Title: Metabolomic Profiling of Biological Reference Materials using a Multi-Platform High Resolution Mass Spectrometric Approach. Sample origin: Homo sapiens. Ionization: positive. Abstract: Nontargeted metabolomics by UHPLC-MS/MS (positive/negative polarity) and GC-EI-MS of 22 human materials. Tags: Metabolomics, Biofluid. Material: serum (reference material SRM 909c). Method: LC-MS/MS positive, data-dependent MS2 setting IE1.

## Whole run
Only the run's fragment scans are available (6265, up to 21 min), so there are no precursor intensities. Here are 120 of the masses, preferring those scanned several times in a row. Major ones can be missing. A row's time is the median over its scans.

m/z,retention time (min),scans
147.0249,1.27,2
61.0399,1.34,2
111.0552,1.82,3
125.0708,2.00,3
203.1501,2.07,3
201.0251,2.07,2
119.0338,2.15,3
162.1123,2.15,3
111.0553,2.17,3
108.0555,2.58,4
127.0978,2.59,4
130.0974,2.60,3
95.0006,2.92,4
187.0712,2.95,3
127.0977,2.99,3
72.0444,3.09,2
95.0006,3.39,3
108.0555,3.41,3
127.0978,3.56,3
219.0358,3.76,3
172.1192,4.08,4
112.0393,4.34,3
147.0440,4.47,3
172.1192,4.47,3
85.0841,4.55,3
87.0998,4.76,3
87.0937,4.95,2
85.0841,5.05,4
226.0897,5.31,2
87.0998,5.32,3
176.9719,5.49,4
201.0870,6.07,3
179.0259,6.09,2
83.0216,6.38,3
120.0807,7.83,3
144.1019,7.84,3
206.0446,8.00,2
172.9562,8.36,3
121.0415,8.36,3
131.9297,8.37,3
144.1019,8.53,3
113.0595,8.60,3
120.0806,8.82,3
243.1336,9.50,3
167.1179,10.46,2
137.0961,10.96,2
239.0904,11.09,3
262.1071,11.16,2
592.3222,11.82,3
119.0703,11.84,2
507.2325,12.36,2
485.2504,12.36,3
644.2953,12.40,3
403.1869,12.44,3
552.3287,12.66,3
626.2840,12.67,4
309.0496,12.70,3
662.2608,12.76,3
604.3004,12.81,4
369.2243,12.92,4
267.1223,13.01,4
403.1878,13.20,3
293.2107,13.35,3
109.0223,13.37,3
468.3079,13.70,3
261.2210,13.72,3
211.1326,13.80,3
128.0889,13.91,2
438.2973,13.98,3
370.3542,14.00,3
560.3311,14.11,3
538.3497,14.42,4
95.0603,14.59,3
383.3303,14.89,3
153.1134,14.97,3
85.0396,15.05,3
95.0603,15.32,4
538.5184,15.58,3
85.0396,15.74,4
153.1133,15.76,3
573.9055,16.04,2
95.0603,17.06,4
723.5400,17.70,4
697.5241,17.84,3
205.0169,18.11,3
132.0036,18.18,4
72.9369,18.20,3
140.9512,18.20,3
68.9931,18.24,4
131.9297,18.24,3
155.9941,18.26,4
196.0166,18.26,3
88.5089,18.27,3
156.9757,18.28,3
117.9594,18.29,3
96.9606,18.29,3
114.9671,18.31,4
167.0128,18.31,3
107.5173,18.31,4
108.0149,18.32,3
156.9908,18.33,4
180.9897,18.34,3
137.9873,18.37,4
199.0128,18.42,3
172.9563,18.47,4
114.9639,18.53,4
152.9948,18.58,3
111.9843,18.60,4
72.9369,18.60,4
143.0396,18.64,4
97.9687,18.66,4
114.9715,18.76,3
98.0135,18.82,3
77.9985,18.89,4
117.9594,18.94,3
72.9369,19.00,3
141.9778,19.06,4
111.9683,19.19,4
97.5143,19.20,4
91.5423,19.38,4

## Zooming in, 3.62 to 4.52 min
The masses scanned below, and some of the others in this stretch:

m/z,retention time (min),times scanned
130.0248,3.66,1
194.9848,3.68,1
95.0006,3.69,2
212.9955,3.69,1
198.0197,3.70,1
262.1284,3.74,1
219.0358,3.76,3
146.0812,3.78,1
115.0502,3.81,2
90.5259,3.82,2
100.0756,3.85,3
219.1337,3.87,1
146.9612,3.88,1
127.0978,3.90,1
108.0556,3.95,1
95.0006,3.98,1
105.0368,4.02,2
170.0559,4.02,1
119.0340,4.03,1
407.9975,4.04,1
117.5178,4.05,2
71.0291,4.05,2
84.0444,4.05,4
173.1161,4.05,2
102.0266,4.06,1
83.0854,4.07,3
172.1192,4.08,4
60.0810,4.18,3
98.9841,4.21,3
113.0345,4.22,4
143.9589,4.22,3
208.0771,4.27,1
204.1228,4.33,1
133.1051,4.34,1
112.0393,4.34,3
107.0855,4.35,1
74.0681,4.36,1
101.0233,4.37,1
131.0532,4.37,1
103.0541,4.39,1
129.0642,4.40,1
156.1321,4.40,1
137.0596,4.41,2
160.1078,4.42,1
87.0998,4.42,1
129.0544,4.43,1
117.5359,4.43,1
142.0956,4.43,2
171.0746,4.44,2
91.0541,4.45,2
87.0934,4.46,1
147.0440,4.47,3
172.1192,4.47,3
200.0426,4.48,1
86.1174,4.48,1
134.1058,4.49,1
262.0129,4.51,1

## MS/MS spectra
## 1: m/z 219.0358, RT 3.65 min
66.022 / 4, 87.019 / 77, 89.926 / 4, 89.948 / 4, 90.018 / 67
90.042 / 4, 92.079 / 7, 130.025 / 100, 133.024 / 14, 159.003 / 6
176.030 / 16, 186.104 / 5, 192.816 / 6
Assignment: C5H7N4O6+; most likely C5H6N4O6 as [M+H]+. No structure assigned.
Peaks:
176.030 C4H6N3O5+ (HNCO lost)
159.003 C4H3N2O5+ (CH4N2O lost)
133.024 C3H5N2O4+ (C2H2N2O2 lost)
130.025 C3H4N3O3+ (C2H3NO3 lost)
90.018 C2H4NO3+
87.019 C2H3N2O2+
Structure candidates for C5H6N4O6 [M+H]+, most likely first:
NC(=O)NC(=O)NC(=O)NC(=O)C(=O)O (in silico): 14%
other: 86%

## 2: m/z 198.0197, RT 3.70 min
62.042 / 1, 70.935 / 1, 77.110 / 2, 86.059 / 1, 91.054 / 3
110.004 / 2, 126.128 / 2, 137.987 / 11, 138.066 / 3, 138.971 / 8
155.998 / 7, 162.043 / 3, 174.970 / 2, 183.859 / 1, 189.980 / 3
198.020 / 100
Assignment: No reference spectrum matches. No formula scored well. Neutral losses: HCl to 162.043.

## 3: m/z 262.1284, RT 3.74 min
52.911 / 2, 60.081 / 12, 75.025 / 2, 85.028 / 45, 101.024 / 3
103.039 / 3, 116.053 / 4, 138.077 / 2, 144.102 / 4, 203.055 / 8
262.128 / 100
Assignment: Lipid CAR 4:1;O2 (C11H19NO6, [M+H]+), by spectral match.
Peaks:
262.128 C11H20NO6+ precursor
203.055 C8H11O6+ (C3H9N lost)
144.102 C7H14NO2+
103.039 C4H7O3+
101.024 C4H5O3+
85.028 C4H5O2+
60.081 C3H10N+

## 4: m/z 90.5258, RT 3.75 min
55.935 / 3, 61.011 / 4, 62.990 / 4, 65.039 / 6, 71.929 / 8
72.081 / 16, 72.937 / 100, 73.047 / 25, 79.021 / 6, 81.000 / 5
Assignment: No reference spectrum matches. No formula scored well.

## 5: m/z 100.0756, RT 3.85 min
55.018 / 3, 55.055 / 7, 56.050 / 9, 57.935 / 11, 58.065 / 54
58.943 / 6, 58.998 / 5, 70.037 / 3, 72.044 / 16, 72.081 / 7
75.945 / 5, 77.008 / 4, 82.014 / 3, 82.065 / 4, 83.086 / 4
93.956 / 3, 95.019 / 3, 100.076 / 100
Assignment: Composition C5H10NO+; not identified further.
Peaks:
100.076 C5H10NO+ precursor
82.065 C5H8N+ (H2O lost)
72.081 C4H10N+ (CO lost)
72.044 C3H6NO+ (C2H4 lost)
58.065 C3H8N+ (C2H2O lost)
56.050 C3H6N+ (C2H4O lost)
55.055 C4H7+ (CH3NO lost)
55.018 C3H3O+ (C2H7N lost)

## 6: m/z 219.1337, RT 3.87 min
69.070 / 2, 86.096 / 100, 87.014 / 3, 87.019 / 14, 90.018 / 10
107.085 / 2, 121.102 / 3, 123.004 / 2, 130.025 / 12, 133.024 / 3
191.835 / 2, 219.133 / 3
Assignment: C9H19N2O4+; most likely C9H18N2O4 as [M+H]+. No structure assigned.
Peaks:
219.133 C9H19N2O4+ precursor
90.018 C2H4NO3+
87.019 C2H3N2O2+
86.096 C5H12N+

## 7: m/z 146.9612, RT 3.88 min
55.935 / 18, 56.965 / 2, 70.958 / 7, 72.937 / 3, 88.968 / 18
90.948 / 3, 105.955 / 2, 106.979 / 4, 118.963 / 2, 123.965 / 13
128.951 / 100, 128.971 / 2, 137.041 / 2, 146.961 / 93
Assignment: Likely inorganic or metal-containing ion.

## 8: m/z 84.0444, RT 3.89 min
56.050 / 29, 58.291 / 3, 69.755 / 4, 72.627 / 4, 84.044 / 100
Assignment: C4H6NO+; most likely C4H5NO as [M+H]+. No structure assigned. This scan alone may not settle the call.
Peaks:
84.044 C4H6NO+ precursor
56.050 C3H6N+ (CO lost)

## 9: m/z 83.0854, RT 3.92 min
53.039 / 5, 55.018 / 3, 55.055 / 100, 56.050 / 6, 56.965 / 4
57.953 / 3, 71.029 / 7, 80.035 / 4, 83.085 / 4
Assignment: C6H11+; most likely C6H12O as [M+H-H2O]+. No structure assigned. This scan alone may not settle the call.
Peaks:
83.085 C6H11+ precursor
55.055 C4H7+ (C2H4 lost)
53.039 C4H5+ (C2H6 lost)
Structure candidates for C6H12O [M+H-H2O]+, most likely first:
2-HEXEN-1-OL, CCCC=CCO: 19%
Cyclohexanol, OC1CCCCC1: 6%
1-hexen-3-ol, C=CC(O)CCC: 5%
other: 70%

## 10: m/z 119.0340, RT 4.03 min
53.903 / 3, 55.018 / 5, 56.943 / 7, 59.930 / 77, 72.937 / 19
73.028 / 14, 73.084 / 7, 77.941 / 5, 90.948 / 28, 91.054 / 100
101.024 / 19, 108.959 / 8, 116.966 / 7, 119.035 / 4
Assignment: C4H7O4+; most likely C4H6O4 as [M+H]+. No structure assigned. Much of the strong signal is not assigned to this ion.

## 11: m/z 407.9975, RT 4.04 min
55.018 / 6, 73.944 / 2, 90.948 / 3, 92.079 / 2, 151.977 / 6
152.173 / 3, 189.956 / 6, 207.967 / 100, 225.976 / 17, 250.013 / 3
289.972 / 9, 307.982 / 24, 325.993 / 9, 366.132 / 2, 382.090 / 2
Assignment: Likely inorganic or metal-containing ion.

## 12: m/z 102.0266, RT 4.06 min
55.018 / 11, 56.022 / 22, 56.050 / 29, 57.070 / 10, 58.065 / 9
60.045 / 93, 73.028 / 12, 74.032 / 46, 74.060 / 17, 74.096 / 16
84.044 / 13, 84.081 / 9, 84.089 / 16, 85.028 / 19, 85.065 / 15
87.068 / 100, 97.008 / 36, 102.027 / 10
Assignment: Composition C4H5O3+; not identified further. The selected precursor is its M+1 isotope peak.

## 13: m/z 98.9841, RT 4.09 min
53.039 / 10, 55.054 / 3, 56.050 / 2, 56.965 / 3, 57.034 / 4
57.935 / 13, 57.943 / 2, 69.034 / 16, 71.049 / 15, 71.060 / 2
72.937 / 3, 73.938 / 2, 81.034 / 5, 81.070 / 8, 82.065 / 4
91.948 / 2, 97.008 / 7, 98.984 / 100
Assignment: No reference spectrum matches. No formula scored well.

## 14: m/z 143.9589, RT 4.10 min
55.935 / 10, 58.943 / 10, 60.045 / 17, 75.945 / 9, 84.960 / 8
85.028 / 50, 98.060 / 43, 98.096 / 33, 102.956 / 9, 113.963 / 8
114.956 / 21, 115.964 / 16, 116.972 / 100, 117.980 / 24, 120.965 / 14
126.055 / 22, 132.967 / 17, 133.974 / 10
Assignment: Likely inorganic or metal-containing ion.

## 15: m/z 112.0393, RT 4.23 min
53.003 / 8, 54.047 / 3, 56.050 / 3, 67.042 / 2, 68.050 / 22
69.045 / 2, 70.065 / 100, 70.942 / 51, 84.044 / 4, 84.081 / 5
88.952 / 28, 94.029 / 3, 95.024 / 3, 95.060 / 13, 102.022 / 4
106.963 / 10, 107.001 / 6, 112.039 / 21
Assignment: C5H6NO2+; most likely C5H5NO2 as [M+H]+. No structure assigned. Much of the strong signal is not assigned to this ion.

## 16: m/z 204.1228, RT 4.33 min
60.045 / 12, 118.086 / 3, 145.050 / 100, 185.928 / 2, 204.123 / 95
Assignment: Composition C9H18NO4+; not identified further.
Peaks:
204.123 C9H18NO4+ precursor
145.050 C6H9O4+ (C3H9N lost)
60.045 C2H6NO+

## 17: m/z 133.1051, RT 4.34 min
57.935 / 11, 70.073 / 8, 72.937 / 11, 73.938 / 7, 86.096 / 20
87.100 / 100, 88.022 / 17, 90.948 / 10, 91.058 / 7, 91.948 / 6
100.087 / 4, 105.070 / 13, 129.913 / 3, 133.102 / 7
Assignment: Composition C6H14NO2+; not identified further. The selected precursor is its M+1 isotope peak.

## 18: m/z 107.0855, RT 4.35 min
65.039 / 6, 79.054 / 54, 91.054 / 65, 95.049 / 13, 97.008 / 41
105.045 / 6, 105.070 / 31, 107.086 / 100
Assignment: Composition C8H11+; not identified further.
Peaks:
107.086 C8H11+ precursor
91.054 C7H7+ (CH4 lost)
79.054 C6H7+ (C2H4 lost)
65.039 C5H5+ (C3H6 lost)
Structure candidates for C8H12O [M+H-H2O]+, most likely first:
2,5-dimethylcyclohexa-2,4-dien-1-ol, CC1=CC=C(C)C(O)C1: 7%
1,5-dimethylcyclohexa-2,4-dien-1-ol, CC1=CC=CC(C)(O)C1: 6%
1,4-dimethylcyclohexa-2,4-dien-1-ol, CC1=CCC(C)(O)C=C1: 5%
other: 82%

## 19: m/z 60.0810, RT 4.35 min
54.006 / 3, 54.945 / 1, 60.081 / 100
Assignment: Tentative composition C3H10N+. May be an in-source fragment.

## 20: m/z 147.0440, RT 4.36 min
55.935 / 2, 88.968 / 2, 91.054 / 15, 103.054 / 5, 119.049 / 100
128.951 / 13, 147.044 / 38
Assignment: Composition C9H7O2+; not identified further.
Peaks:
147.044 C9H7O2+ precursor
119.049 C8H7O+ (CO lost)
103.054 C8H7+ (CO2 lost)
91.054 C7H7+ (C2O2 lost)

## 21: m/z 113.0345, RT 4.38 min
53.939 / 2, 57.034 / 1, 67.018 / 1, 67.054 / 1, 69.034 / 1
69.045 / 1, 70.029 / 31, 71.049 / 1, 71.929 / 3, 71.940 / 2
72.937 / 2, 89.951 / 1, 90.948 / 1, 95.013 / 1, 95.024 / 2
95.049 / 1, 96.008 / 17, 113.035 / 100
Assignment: C4H4N2O2, seen as [M+H]+. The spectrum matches Uracil, O=c1cc[nH]c(=O)[nH]1 (MSI level 2).
Peaks:
113.035 C4H5N2O2+ precursor
96.008 C4H2NO2+ (NH3 lost)
95.024 C4H3N2O+ (H2O lost)
70.029 C3H4NO+ (HNCO lost)
69.045 C3H5N2+ (CO2 lost)

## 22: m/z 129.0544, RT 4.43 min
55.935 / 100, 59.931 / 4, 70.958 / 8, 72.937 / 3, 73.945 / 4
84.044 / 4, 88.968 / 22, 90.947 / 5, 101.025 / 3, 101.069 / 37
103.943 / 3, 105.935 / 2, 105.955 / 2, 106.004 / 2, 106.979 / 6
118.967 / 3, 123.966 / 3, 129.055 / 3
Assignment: Tentative composition C6H9O3+. Much of the strong signal is not assigned to this ion.

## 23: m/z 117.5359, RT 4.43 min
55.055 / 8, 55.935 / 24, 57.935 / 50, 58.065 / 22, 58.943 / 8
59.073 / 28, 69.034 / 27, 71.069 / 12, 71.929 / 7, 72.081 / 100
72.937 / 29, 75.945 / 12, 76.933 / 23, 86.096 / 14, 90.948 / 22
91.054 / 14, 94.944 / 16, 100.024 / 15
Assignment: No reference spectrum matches. No formula scored well.

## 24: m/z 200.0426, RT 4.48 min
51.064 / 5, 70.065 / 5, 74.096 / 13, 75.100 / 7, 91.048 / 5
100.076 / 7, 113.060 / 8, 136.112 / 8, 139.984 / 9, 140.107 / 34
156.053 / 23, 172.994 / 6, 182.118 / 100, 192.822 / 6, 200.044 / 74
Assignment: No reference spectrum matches. No formula scored well. Neutral losses: CO2 to 156.053.

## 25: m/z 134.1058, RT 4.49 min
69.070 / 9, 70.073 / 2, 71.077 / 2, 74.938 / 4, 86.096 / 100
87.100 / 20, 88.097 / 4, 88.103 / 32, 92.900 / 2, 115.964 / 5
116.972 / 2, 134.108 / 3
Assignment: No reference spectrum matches. No formula scored well. By mass alone: 86.096 C5H12N+, 69.070 C5H9+.

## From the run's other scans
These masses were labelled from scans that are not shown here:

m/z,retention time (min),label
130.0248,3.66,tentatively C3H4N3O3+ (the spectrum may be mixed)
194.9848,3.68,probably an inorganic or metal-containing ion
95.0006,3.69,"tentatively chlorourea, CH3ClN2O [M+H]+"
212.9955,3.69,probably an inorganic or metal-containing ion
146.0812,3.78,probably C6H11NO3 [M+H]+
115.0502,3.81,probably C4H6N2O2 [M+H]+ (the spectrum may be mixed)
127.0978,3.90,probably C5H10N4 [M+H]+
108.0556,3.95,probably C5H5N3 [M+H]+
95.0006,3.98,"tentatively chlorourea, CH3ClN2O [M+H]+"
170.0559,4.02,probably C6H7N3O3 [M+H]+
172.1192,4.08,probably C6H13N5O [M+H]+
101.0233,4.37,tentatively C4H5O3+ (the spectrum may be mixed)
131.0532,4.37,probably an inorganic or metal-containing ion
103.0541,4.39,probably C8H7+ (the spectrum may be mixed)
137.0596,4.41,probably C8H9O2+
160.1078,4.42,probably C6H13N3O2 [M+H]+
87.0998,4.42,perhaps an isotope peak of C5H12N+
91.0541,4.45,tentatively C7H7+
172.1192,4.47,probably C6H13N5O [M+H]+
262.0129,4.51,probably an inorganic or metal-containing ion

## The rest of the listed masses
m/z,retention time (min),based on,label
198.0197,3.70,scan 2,not assigned
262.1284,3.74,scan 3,"putatively CAR 4:1;O2, C11H19NO6 [M+H]+"
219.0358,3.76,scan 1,probably C5H6N4O6 [M+H]+
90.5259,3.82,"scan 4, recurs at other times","not assigned (perhaps background, or a peak's tail)"
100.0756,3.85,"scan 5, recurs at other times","C5H10NO+ (perhaps background, or a peak's tail)"
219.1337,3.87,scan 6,probably C9H18N2O4 [M+H]+
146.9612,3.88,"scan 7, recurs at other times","probably an inorganic or metal-containing ion (perhaps background, or a peak's tail)"
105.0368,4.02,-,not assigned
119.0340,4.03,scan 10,probably C4H6O4 [M+H]+ (the spectrum may be mixed)
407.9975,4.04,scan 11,probably an inorganic or metal-containing ion
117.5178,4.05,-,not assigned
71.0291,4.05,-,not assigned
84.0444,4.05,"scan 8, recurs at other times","probably C4H5NO [M+H]+ (perhaps background, or a peak's tail)"
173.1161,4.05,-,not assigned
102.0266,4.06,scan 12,perhaps an isotope peak of C4H5O3+
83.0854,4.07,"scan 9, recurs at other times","probably C6H12O [M+H-H2O]+ (perhaps background, or a peak's tail)"
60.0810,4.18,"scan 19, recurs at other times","tentatively C3H10N+ (perhaps background, or a peak's tail)"
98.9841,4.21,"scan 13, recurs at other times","not assigned (perhaps background, or a peak's tail)"
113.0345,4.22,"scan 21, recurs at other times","putatively Uracil, C4H4N2O2 [M+H]+ (perhaps background, or a peak's tail)"
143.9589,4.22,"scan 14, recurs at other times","probably an inorganic or metal-containing ion (perhaps background, or a peak's tail)"
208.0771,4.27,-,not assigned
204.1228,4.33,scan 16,C9H18NO4+
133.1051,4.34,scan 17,perhaps an isotope peak of C6H14NO2+
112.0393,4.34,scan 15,probably C5H5NO2 [M+H]+ (the spectrum may be mixed)
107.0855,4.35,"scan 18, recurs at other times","C8H11+ (perhaps background, or a peak's tail)"
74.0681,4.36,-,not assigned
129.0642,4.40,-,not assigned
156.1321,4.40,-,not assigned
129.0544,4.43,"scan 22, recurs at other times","tentatively C6H9O3+ (the spectrum may be mixed) (perhaps background, or a peak's tail)"
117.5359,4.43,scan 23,not assigned
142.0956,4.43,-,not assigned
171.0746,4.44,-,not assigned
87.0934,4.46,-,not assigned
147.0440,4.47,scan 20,C9H7O2+
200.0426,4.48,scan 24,not assigned
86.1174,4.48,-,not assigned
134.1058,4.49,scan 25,not assigned